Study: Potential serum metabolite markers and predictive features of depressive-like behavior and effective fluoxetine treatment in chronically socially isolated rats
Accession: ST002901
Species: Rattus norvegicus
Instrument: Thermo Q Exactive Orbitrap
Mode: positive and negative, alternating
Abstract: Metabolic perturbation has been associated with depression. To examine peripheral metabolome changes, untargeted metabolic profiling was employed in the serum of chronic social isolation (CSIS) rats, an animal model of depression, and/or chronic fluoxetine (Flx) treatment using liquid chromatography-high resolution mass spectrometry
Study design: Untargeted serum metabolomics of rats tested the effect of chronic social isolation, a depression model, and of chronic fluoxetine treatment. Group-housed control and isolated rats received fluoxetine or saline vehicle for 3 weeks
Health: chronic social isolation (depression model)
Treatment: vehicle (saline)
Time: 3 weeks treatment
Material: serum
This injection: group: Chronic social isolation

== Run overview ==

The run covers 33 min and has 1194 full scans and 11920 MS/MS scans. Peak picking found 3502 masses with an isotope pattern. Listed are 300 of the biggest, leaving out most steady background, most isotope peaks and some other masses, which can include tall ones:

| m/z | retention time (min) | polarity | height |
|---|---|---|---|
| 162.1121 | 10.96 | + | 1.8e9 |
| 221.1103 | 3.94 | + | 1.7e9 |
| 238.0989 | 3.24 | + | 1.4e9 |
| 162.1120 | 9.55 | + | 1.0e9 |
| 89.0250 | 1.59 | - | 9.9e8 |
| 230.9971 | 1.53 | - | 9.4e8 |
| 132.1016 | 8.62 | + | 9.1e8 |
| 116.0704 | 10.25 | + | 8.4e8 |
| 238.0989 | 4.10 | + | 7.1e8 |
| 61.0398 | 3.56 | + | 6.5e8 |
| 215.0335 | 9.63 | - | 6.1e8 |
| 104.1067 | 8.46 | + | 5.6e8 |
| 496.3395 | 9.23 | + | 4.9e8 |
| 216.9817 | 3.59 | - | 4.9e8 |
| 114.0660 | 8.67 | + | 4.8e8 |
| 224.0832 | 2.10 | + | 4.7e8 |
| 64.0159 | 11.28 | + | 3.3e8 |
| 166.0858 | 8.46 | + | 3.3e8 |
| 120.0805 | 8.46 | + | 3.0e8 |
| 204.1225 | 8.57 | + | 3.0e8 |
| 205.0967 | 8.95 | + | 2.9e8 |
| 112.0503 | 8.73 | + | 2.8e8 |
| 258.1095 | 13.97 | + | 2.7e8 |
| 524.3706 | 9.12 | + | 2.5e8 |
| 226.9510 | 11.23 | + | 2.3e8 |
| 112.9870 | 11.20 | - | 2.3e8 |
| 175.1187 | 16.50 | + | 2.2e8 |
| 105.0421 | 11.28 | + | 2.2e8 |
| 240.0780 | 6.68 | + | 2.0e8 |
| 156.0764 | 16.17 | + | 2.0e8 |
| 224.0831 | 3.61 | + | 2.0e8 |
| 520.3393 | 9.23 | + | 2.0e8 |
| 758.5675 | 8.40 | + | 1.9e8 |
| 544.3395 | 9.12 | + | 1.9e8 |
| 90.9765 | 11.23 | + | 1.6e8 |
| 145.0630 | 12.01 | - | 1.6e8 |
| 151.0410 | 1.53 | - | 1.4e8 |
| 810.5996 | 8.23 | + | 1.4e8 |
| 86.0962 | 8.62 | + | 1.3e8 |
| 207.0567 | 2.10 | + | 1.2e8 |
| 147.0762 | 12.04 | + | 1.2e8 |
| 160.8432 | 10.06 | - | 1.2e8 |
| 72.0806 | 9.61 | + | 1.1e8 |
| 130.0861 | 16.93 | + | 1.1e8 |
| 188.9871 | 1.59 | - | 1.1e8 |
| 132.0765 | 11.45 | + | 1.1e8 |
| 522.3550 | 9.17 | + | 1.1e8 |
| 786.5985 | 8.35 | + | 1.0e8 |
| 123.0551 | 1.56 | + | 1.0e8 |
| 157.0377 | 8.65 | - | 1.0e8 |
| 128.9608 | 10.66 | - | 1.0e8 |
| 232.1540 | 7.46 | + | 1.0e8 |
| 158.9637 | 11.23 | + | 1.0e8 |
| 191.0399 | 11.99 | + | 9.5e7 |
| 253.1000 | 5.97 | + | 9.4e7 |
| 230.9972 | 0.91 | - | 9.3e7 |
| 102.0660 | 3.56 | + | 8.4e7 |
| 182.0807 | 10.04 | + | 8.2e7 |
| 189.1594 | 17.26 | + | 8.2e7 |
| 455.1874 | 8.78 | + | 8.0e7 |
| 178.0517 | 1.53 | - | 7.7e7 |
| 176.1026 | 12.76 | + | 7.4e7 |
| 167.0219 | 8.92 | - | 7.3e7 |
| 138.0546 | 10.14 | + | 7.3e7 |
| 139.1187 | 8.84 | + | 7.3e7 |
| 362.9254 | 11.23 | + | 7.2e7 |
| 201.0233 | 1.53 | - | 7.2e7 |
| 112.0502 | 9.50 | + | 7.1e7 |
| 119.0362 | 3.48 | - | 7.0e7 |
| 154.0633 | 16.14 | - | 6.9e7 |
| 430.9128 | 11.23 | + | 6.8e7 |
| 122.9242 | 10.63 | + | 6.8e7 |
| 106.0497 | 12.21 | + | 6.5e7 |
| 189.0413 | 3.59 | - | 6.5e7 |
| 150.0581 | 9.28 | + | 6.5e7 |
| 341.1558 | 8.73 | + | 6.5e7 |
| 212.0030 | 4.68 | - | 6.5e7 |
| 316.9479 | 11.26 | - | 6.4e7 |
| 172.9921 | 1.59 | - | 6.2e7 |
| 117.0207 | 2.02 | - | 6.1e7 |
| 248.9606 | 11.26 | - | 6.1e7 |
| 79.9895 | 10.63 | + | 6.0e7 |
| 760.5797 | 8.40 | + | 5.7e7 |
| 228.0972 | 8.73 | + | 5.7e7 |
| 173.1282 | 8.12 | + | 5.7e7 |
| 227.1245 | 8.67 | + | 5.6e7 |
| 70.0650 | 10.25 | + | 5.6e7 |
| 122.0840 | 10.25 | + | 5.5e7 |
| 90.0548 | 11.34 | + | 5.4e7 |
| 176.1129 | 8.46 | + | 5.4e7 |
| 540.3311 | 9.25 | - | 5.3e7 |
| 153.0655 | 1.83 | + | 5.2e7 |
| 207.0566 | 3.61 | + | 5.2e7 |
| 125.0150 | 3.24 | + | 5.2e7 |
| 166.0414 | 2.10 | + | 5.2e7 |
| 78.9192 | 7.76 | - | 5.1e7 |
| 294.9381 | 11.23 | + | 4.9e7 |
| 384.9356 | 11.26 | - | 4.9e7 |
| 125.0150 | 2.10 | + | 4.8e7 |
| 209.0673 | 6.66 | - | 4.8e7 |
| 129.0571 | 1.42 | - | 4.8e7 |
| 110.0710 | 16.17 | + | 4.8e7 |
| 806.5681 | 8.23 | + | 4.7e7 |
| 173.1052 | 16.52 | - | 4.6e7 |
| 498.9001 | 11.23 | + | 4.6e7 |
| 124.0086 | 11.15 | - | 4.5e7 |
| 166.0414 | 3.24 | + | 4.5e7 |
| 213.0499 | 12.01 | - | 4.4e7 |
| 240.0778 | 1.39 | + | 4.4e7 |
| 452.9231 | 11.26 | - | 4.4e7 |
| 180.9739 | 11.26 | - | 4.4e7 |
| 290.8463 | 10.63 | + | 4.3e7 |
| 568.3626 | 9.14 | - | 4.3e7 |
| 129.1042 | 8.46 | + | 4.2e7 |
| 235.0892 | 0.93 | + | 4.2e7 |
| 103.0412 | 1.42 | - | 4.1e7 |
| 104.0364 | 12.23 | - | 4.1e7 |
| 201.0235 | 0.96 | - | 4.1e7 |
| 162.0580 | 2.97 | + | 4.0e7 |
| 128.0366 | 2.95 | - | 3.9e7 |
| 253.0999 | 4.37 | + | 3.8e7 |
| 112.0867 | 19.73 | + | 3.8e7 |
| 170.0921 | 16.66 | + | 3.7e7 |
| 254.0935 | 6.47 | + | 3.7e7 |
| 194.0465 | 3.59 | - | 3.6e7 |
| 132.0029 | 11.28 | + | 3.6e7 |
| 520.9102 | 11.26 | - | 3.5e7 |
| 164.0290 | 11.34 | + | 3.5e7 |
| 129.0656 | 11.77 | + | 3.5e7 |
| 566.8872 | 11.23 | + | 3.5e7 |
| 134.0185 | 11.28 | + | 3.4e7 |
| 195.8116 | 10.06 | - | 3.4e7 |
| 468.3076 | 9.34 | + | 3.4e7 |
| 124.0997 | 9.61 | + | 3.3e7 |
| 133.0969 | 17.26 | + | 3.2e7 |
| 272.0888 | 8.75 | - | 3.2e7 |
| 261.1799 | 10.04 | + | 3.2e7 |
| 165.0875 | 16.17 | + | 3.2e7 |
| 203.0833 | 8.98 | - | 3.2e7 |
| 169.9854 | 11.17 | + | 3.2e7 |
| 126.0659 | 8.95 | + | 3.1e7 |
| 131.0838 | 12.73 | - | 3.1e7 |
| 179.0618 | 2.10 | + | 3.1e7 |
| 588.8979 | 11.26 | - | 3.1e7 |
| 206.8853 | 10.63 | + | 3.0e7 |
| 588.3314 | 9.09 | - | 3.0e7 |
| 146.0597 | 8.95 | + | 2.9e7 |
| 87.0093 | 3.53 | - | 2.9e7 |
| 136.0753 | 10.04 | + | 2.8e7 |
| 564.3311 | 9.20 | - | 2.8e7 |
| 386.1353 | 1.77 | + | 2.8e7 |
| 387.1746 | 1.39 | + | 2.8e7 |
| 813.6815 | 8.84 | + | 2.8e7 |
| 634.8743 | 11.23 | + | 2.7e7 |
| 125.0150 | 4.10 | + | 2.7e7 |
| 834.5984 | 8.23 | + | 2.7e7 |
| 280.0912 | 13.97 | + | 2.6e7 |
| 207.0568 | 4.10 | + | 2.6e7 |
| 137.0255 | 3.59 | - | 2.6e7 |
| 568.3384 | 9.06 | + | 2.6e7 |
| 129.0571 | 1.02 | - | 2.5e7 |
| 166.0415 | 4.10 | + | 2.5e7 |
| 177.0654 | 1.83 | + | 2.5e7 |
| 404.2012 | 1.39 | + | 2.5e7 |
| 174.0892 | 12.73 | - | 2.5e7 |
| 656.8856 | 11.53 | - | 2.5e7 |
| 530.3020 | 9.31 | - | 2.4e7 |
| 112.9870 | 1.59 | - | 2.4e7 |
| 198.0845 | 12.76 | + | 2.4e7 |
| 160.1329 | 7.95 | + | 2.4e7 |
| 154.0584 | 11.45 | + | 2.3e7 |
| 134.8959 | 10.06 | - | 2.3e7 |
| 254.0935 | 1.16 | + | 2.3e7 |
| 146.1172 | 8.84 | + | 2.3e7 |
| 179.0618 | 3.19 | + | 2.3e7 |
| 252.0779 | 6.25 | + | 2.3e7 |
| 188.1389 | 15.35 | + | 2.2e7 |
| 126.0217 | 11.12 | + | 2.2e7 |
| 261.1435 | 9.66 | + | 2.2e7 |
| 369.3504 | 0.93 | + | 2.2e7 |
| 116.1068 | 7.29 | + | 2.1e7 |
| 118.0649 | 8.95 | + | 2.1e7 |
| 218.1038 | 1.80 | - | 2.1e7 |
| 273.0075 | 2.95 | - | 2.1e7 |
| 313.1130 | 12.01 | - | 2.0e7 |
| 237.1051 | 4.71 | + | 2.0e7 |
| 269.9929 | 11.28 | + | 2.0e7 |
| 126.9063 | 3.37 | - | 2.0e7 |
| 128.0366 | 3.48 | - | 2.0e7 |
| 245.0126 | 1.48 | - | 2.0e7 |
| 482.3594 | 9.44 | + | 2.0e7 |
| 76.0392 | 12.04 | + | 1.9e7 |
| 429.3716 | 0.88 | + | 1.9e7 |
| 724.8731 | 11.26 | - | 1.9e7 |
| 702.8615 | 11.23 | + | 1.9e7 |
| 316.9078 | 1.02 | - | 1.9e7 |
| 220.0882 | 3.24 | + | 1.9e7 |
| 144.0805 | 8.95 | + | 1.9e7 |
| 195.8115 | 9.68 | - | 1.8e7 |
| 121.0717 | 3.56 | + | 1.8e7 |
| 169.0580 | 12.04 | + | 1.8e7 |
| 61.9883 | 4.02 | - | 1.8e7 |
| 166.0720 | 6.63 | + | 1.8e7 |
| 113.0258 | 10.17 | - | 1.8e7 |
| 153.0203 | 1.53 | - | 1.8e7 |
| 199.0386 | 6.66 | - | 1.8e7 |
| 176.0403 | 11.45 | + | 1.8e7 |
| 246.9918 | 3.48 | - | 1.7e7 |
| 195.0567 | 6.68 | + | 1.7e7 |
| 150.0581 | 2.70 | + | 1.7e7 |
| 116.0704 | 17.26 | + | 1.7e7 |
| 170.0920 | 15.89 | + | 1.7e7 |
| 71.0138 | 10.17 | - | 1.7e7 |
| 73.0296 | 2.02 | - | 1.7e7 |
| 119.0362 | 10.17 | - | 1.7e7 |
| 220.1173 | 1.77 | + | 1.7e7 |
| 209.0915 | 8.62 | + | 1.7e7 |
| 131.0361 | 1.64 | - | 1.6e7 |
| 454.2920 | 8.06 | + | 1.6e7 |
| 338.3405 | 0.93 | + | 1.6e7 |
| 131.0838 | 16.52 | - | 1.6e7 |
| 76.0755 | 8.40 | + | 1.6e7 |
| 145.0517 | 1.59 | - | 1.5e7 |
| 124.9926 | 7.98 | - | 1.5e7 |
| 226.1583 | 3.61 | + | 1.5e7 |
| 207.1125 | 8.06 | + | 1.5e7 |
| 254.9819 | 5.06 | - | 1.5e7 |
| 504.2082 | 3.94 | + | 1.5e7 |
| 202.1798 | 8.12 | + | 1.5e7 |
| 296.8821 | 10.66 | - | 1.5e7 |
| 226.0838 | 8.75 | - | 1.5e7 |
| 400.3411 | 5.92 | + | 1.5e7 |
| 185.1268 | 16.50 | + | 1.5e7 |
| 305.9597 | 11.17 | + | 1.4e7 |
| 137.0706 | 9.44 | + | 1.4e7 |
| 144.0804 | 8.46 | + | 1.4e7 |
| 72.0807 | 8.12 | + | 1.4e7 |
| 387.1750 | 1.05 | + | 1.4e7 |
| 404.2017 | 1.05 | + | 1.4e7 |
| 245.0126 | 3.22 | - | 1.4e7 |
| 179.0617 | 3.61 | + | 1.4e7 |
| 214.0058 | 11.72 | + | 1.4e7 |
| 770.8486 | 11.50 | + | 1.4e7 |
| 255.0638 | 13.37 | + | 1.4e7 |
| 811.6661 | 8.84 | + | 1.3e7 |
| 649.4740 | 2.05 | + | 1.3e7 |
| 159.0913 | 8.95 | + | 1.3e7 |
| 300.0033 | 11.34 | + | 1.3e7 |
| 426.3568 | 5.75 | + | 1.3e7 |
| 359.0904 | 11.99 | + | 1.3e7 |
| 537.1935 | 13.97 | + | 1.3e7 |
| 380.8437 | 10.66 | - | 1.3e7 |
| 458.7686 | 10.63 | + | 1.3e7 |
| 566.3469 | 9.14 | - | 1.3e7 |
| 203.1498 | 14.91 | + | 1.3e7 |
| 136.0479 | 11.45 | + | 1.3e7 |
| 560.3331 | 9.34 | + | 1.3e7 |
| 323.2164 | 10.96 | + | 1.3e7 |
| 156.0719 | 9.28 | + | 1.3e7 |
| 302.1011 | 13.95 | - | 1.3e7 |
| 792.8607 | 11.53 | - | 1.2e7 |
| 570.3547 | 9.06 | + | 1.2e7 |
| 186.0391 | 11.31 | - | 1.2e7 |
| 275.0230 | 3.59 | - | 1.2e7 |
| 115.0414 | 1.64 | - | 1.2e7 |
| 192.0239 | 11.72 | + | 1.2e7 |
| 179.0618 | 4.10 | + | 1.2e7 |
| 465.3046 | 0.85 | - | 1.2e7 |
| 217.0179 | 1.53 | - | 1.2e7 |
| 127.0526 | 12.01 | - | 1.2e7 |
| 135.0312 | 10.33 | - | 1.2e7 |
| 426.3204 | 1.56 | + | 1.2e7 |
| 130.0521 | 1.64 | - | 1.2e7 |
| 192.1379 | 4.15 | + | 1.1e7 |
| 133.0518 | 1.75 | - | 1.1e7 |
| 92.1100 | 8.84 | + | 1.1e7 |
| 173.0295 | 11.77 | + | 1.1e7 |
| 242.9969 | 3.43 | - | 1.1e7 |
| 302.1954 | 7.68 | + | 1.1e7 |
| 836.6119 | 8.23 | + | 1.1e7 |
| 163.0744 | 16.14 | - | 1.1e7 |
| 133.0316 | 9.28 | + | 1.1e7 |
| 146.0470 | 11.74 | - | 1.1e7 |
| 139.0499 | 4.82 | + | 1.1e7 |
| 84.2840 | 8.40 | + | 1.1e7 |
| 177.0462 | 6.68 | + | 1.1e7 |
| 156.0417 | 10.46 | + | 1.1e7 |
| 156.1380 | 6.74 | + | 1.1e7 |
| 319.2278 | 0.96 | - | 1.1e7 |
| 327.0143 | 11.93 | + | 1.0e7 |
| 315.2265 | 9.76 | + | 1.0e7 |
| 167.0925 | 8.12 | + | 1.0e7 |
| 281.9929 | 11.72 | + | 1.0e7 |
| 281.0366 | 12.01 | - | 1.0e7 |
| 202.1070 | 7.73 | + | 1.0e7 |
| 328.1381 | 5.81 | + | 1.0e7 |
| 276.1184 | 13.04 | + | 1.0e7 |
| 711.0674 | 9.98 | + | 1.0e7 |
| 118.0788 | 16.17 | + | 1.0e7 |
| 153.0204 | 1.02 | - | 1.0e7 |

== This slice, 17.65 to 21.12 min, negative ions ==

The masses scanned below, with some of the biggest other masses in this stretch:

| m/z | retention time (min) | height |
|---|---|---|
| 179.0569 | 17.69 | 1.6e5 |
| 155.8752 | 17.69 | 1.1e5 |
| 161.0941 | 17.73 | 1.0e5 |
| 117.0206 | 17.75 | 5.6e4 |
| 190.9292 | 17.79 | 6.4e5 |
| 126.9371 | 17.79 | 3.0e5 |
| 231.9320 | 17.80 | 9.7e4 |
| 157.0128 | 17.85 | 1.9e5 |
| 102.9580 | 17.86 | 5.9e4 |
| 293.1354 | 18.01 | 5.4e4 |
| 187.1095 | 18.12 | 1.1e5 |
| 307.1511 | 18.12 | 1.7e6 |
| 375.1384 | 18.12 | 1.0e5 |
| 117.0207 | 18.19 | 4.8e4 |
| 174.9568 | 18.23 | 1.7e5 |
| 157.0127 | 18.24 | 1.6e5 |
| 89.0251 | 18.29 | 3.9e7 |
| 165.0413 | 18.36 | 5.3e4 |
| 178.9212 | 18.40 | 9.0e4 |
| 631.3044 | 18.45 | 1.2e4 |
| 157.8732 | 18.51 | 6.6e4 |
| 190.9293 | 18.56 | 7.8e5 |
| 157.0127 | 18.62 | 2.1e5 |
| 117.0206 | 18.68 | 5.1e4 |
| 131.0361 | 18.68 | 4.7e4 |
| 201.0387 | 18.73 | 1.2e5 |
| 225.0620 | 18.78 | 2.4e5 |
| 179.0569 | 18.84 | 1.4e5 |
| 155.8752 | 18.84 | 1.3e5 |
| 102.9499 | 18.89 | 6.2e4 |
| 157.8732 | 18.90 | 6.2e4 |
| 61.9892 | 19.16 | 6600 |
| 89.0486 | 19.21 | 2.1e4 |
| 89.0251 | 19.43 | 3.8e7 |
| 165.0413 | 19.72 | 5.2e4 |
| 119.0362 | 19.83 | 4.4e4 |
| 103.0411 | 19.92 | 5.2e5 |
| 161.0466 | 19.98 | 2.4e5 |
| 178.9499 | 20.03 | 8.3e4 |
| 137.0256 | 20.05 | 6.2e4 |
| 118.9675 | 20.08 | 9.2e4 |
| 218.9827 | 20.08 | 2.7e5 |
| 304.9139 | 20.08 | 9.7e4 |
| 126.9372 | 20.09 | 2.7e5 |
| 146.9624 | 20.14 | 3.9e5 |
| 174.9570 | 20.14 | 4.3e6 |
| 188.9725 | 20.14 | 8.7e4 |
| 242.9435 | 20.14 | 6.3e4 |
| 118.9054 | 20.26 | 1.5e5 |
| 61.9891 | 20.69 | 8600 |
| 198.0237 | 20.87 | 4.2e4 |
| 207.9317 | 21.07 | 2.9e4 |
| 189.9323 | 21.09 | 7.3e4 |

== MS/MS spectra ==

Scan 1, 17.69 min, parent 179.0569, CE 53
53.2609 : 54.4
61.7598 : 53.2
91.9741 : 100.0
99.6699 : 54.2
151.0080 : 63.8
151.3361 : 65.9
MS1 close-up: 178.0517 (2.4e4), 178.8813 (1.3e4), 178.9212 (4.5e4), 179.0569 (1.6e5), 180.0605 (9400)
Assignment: Tentative composition C7H7N4O2-. A better scan would help confirm this. Much of the strong signal is not assigned to this ion.

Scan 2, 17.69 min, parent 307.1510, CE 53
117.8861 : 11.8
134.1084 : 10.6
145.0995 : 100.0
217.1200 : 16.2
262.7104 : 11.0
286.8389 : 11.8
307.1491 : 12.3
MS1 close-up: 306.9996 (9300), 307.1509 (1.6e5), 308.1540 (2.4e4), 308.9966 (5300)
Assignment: [M-H]- of C12H24N2O7; best candidate, uncertain: fructosyl-lysine, NC(CCCCNCC(=O)C(O)C(O)C(O)CO)C(=O)O. (p = 0.56).
Chance of each structure for C12H24N2O7 [M-H]-:
fructosyl-lysine, NC(CCCCNCC(=O)C(O)C(O)C(O)CO)C(=O)O, p=0.56
something else, p=0.44
Peaks:
307.1491 precursor
217.1200 C9H17N2O4- (loss of C3H6O3)
145.0995 C6H13N2O2-

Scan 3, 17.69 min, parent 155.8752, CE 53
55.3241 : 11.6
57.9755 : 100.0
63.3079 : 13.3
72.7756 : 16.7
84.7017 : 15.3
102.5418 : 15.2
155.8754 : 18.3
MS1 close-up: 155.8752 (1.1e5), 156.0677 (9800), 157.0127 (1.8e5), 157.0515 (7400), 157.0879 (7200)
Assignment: Likely inorganic or metal-containing ion. A better scan would help confirm this. (p = 0.78)

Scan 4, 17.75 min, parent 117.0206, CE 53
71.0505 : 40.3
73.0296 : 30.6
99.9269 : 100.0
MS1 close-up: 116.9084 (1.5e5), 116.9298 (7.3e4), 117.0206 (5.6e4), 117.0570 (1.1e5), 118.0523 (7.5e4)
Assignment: Tentative composition C5HN4-. This ion alone may not settle the call. Much of the strong signal is not assigned to this ion. The spectrum may be mixed.

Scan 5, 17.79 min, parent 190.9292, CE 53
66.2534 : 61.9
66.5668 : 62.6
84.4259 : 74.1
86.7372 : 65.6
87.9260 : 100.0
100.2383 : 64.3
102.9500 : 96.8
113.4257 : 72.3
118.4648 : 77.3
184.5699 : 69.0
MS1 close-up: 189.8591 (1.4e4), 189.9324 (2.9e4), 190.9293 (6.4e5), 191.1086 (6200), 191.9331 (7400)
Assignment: Likely inorganic or metal-containing ion. A better scan would help confirm this. (p = 0.78)

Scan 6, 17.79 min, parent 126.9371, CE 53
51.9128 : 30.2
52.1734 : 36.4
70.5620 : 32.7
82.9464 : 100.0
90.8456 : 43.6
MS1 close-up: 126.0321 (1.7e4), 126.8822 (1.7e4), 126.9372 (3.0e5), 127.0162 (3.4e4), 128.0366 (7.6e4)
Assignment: Likely inorganic or metal-containing ion. A better scan would help confirm this. (p = 0.78)

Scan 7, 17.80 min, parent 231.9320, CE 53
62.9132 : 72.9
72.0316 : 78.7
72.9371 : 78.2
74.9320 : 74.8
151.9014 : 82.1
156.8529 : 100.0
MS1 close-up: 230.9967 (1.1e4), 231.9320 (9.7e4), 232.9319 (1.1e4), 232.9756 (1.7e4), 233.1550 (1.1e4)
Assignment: Likely inorganic or metal-containing ion. (p = 0.65)

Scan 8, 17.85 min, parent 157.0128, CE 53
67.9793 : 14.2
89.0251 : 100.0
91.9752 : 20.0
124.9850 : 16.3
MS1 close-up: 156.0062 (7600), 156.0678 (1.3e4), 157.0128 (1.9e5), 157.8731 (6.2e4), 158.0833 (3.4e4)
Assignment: Tentative composition C5H2N4NaO-. This ion alone may not settle the call. Much of the strong signal is not assigned to this ion.

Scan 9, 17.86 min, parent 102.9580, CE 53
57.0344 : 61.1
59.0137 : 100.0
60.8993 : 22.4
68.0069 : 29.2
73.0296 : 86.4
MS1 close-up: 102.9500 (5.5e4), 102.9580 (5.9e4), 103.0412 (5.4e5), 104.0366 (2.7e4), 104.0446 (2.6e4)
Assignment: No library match. No formula scored well. The spectrum may be mixed.

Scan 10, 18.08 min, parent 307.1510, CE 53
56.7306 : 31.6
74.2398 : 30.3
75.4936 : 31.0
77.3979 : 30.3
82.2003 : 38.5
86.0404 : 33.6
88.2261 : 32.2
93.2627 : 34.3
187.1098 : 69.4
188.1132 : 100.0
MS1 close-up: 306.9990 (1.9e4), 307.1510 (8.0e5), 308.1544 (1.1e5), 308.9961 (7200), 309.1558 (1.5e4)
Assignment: The ion is C12H23N2O7-. A better scan would help confirm this. Much of the strong signal is not assigned to this ion.

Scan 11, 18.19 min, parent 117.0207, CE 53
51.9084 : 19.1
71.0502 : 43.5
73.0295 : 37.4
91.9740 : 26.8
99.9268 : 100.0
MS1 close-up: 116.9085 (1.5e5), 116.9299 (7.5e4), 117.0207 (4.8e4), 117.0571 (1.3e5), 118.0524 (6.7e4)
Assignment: Tentative composition C5HN4-. This ion alone may not settle the call. Much of the strong signal is not assigned to this ion. The spectrum may be mixed.

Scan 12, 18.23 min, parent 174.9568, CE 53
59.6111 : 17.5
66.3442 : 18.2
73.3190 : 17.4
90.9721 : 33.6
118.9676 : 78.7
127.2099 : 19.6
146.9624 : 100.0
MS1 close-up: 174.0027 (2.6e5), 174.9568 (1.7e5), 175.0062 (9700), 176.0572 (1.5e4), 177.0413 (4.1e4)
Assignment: Probably not a sample metabolite as such: calcium adduct ion, CaC3H3O6-. (p = 0.89)

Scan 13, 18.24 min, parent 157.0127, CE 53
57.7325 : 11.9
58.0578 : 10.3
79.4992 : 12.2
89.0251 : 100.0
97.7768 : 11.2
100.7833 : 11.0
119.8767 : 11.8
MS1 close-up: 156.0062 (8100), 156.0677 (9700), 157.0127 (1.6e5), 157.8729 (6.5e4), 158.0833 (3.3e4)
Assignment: Tentative composition C5H2N4NaO-. This ion alone may not settle the call. Much of the strong signal is not assigned to this ion.

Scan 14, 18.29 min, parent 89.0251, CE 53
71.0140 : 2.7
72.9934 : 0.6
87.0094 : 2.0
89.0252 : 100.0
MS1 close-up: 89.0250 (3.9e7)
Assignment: C3H5O3-; most likely C3H6O3 as [M-H]-. No structure assigned. (p = 0.84).
Chance of each structure for C3H6O3 [M-H]-:
Lactic acid, CC(O)C(=O)O, p=0.17
1,1-dihydroxypropan-2-one, CC(=O)C(O)O, p=0.08
Dihydroxyacetone, O=C(CO)CO, p=0.06
prop-2-ene-1,1,2-triol, C=C(O)C(O)O, p=0.05
3,3-dihydroxypropanal, O=CCC(O)O, p=0.04
something else, p=0.60
Peaks:
89.0252 precursor
72.9934 C2HO3- (loss of CH4)
71.0140 C3H3O2- (loss of H2O)

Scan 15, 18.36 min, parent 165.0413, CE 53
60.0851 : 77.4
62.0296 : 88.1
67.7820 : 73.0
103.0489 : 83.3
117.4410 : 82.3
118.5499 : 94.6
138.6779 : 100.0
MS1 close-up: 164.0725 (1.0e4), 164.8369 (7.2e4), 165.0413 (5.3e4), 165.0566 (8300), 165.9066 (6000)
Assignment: Tentative composition C6H5N4O2-. Much of the strong signal is not assigned to this ion. The spectrum may be mixed.

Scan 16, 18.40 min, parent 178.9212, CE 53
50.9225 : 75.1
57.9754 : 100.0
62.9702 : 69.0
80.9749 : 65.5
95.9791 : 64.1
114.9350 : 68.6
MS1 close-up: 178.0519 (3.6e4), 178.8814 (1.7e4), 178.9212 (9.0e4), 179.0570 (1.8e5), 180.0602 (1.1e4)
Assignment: Likely inorganic or metal-containing ion. (p = 0.65) The spectrum may be mixed.

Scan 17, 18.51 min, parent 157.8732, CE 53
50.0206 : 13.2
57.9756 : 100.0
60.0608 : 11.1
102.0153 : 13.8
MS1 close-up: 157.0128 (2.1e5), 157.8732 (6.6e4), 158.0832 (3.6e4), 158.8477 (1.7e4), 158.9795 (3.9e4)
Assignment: Likely inorganic or metal-containing ion. A better scan would help confirm this. (p = 0.78)

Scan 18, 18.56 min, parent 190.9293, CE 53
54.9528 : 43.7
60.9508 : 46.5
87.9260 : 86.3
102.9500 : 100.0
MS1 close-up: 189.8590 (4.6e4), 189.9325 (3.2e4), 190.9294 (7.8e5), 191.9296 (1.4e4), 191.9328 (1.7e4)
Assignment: Likely inorganic or metal-containing ion. (p = 0.65)

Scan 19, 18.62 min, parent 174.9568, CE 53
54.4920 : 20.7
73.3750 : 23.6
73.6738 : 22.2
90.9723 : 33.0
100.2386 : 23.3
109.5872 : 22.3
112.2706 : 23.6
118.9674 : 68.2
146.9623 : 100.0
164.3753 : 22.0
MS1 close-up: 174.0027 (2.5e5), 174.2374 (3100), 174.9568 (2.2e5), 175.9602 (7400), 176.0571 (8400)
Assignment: Probably not a sample metabolite as such: calcium adduct ion, CaC3H3O6-. (p = 0.89)

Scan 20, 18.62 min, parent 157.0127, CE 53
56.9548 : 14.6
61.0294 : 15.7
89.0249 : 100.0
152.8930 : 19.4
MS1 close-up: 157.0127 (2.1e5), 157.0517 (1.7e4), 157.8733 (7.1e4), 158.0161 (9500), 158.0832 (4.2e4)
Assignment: Tentative composition C5H2N4NaO-. This ion alone may not settle the call. Much of the strong signal is not assigned to this ion.

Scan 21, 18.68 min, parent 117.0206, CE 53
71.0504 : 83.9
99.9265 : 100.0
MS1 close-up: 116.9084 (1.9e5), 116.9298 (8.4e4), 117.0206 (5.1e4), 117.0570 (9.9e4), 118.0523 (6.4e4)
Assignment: Tentative composition C5HN4-. This ion alone may not settle the call. The spectrum may be mixed.

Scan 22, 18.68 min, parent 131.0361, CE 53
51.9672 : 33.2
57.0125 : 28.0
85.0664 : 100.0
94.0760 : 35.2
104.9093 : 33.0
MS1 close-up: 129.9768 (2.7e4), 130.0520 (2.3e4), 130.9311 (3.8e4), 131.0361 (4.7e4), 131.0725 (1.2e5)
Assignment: Tentative composition C6H3N4-. Much of the strong signal is not assigned to this ion. The spectrum may be mixed.

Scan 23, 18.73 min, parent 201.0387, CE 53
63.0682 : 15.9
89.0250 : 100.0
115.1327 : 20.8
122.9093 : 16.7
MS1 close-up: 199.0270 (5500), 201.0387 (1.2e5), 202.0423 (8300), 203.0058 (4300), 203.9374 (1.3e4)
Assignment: Tentative composition C7H6N4NaO2-. This ion alone may not settle the call. (p = 0.83)

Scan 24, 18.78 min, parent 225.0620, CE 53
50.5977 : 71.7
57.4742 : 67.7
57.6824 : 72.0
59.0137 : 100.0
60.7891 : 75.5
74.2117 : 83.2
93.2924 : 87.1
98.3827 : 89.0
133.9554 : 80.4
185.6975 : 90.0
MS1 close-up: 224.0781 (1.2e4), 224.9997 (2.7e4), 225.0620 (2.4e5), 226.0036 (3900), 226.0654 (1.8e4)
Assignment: Tentative composition C8H9N4O4-. This ion alone may not settle the call. Much of the strong signal is not assigned to this ion.

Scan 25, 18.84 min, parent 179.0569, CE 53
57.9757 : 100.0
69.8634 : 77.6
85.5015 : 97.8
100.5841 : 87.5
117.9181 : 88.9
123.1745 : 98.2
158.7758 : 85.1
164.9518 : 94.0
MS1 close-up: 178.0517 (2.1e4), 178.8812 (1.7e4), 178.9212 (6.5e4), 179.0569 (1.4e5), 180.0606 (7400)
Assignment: Tentative composition C7H7N4O2-. A better scan would help confirm this. Much of the strong signal is not assigned to this ion.

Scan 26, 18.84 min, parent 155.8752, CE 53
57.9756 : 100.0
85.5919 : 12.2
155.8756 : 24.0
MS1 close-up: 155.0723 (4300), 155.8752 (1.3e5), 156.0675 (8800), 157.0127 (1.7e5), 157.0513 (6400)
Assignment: Likely inorganic or metal-containing ion. A better scan would help confirm this. (p = 0.78)

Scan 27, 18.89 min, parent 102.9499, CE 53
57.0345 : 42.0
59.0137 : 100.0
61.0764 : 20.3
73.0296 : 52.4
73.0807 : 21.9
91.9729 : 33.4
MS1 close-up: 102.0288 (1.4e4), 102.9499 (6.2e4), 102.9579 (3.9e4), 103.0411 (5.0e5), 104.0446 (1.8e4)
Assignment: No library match. No formula scored well. The spectrum may be mixed.

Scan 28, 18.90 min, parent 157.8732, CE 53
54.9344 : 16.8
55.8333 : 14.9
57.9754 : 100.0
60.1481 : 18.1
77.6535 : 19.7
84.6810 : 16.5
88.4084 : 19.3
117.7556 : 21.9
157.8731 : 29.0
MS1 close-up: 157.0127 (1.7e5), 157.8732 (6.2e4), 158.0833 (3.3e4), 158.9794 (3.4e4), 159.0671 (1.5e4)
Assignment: Likely inorganic or metal-containing ion. A better scan would help confirm this. (p = 0.78)

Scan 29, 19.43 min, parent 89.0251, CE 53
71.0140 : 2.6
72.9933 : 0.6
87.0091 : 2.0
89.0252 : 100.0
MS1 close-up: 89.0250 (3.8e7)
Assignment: C3H5O3-; most likely C3H6O3 as [M-H]-. No structure assigned. (p = 0.84).
Chance of each structure for C3H6O3 [M-H]-:
Lactic acid, CC(O)C(=O)O, p=0.17
1,1-dihydroxypropan-2-one, CC(=O)C(O)O, p=0.08
Dihydroxyacetone, O=C(CO)CO, p=0.06
prop-2-ene-1,1,2-triol, C=C(O)C(O)O, p=0.05
3,3-dihydroxypropanal, O=CCC(O)O, p=0.04
something else, p=0.60
Peaks:
89.0252 precursor
72.9933 C2HO3- (loss of CH4)
71.0140 C3H3O2- (loss of H2O)

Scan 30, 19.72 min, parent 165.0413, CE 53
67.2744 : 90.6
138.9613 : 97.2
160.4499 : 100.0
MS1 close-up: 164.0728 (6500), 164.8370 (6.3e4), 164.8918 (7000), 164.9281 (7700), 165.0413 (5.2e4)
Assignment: Tentative composition C6H5N4O2-. This ion alone may not settle the call. Much of the strong signal is not assigned to this ion. The spectrum may be mixed.

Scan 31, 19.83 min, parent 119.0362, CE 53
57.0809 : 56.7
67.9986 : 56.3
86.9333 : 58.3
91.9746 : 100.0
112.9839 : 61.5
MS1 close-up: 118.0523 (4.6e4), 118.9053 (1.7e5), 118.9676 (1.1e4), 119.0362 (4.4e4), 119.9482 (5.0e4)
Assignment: Tentative composition C5H3N4-. Much of the strong signal is not assigned to this ion. The spectrum may be mixed.

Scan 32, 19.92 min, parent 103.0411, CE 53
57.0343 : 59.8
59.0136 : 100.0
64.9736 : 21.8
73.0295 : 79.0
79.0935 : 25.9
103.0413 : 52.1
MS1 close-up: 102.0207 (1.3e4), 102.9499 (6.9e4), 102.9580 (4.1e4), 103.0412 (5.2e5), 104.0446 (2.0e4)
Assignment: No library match. No formula scored well.

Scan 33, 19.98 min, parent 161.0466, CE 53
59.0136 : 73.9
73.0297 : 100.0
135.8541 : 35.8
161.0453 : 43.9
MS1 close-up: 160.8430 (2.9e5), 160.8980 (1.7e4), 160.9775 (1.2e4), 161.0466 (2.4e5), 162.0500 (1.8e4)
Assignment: Tentative composition C7H5N4O-. The spectrum may be mixed.

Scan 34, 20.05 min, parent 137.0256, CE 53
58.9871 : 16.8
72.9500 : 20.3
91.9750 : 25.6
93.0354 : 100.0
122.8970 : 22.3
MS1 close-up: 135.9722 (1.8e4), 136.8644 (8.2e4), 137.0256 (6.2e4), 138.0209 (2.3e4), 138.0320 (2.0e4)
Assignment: Likely inorganic or metal-containing ion. (p = 0.65) The spectrum may be mixed.

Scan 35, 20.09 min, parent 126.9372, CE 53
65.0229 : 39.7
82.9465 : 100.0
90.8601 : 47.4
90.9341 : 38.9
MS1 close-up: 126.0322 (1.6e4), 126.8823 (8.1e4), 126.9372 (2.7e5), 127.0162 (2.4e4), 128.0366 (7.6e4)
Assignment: Likely inorganic or metal-containing ion. (p = 0.65)

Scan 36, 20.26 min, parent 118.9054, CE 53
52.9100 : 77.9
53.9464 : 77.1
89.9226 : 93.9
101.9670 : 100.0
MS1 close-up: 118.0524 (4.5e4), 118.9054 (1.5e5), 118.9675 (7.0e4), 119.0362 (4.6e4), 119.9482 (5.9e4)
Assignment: Likely inorganic or metal-containing ion. (p = 0.65)

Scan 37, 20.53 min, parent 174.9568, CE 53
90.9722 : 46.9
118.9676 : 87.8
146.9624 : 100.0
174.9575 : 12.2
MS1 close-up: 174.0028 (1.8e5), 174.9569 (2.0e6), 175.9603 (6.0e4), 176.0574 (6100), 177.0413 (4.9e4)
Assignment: Probably not a sample metabolite as such: calcium adduct ion, CaC3H3O6-. (p = 0.89)

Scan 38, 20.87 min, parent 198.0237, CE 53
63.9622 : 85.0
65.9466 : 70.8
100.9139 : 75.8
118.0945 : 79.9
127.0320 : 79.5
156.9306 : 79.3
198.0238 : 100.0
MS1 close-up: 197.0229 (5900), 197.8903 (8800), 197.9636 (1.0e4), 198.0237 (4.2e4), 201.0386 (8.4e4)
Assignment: Likely inorganic or metal-containing ion. (p = 0.65)

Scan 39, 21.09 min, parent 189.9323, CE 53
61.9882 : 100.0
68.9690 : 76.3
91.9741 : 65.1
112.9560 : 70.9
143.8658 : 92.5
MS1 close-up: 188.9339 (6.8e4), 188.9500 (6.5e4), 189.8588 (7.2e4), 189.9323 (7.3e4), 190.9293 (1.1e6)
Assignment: Likely inorganic or metal-containing ion. (p = 0.65)

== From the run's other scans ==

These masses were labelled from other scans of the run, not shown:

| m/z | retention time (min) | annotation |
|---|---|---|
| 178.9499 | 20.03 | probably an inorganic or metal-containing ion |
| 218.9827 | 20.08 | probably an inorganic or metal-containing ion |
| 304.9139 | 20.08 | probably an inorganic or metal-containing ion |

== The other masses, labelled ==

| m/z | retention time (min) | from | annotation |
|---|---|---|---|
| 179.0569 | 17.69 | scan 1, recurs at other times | tentatively C7H7N4O2- (the spectrum may be mixed) (perhaps background, or a peak's tail) |
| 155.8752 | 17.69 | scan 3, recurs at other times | probably an inorganic or metal-containing ion (perhaps background, or a peak's tail) |
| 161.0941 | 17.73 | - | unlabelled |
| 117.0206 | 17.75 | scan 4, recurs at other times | tentatively C5HN4- (the spectrum may be mixed) (perhaps background, or a peak's tail) |
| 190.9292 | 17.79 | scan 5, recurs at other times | probably an inorganic or metal-containing ion (perhaps background, or a peak's tail) |
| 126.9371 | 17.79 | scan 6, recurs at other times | probably an inorganic or metal-containing ion (perhaps background, or a peak's tail) |
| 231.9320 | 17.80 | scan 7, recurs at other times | probably an inorganic or metal-containing ion (perhaps background, or a peak's tail) |
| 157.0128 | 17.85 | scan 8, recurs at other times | tentatively C5H2N4NaO- (the spectrum may be mixed) (perhaps background, or a peak's tail) |
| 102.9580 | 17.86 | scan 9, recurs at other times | unlabelled (perhaps background, or a peak's tail) |
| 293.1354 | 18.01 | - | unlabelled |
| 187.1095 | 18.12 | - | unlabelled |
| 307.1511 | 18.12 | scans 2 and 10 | tentatively fructosyl-lysine, C12H24N2O7 [M-H]- |
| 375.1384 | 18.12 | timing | probably [M-H+HCOONa]- of the molecule that gives 307.1511 (tentatively fructosyl-lysine) |
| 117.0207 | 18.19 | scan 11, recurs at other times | tentatively C5HN4- (the spectrum may be mixed) (perhaps background, or a peak's tail) |
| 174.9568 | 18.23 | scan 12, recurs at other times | probably a calcium adduct ion (perhaps background, or a peak's tail) |
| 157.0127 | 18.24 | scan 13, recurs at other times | tentatively C5H2N4NaO- (the spectrum may be mixed) (perhaps background, or a peak's tail) |
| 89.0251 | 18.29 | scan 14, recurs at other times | probably C3H6O3 [M-H]- (perhaps background, or a peak's tail) |
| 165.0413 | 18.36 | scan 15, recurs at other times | tentatively C6H5N4O2- (the spectrum may be mixed) (perhaps background, or a peak's tail) |
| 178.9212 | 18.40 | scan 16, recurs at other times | probably an inorganic or metal-containing ion (perhaps background, or a peak's tail) |
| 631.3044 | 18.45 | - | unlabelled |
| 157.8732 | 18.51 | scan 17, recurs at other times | probably an inorganic or metal-containing ion (perhaps background, or a peak's tail) |
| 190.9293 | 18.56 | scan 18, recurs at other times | probably an inorganic or metal-containing ion (perhaps background, or a peak's tail) |
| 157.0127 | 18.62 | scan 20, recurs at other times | tentatively C5H2N4NaO- (the spectrum may be mixed) (perhaps background, or a peak's tail) |
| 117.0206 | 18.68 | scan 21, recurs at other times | tentatively C5HN4- (the spectrum may be mixed) (perhaps background, or a peak's tail) |
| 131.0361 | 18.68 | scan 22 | tentatively C6H3N4- (the spectrum may be mixed) |
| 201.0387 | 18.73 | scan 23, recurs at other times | tentatively C7H6N4NaO2- (perhaps background, or a peak's tail) |
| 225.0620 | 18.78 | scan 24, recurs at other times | tentatively C8H9N4O4- (the spectrum may be mixed) (perhaps background, or a peak's tail) |
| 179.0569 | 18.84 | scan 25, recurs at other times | tentatively C7H7N4O2- (the spectrum may be mixed) (perhaps background, or a peak's tail) |
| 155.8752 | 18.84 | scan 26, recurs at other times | probably an inorganic or metal-containing ion (perhaps background, or a peak's tail) |
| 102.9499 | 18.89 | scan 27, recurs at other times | unlabelled (perhaps background, or a peak's tail) |
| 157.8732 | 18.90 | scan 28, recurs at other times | probably an inorganic or metal-containing ion (perhaps background, or a peak's tail) |
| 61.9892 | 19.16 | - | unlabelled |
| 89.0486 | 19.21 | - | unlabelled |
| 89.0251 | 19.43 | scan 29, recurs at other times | probably C3H6O3 [M-H]- (perhaps background, or a peak's tail) |
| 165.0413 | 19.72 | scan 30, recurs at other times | tentatively C6H5N4O2- (the spectrum may be mixed) (perhaps background, or a peak's tail) |
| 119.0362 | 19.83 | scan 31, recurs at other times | tentatively C5H3N4- (the spectrum may be mixed) (perhaps background, or a peak's tail) |
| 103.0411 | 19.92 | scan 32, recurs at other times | unlabelled (perhaps background, or a peak's tail) |
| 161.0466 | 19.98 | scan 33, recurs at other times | tentatively C7H5N4O- (the spectrum may be mixed) (perhaps background, or a peak's tail) |
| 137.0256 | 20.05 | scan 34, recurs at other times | probably an inorganic or metal-containing ion (perhaps background, or a peak's tail) |
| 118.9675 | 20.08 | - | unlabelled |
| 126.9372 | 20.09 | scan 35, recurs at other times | probably an inorganic or metal-containing ion (perhaps background, or a peak's tail) |
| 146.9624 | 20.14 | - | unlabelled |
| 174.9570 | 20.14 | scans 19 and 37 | probably a calcium adduct ion |
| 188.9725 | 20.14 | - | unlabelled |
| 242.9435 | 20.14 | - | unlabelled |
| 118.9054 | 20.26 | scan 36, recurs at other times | probably an inorganic or metal-containing ion (perhaps background, or a peak's tail) |
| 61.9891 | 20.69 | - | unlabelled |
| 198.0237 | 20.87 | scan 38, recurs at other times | probably an inorganic or metal-containing ion (perhaps background, or a peak's tail) |
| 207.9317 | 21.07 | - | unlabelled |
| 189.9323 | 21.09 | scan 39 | probably an inorganic or metal-containing ion |

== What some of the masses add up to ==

- At 18.12 min, 2 masses probably come from one molecule, tentatively fructosyl-lysine (C12H24N2O7): 307.1511 [M-H]- and 375.1384 [M-H+HCOONa]-.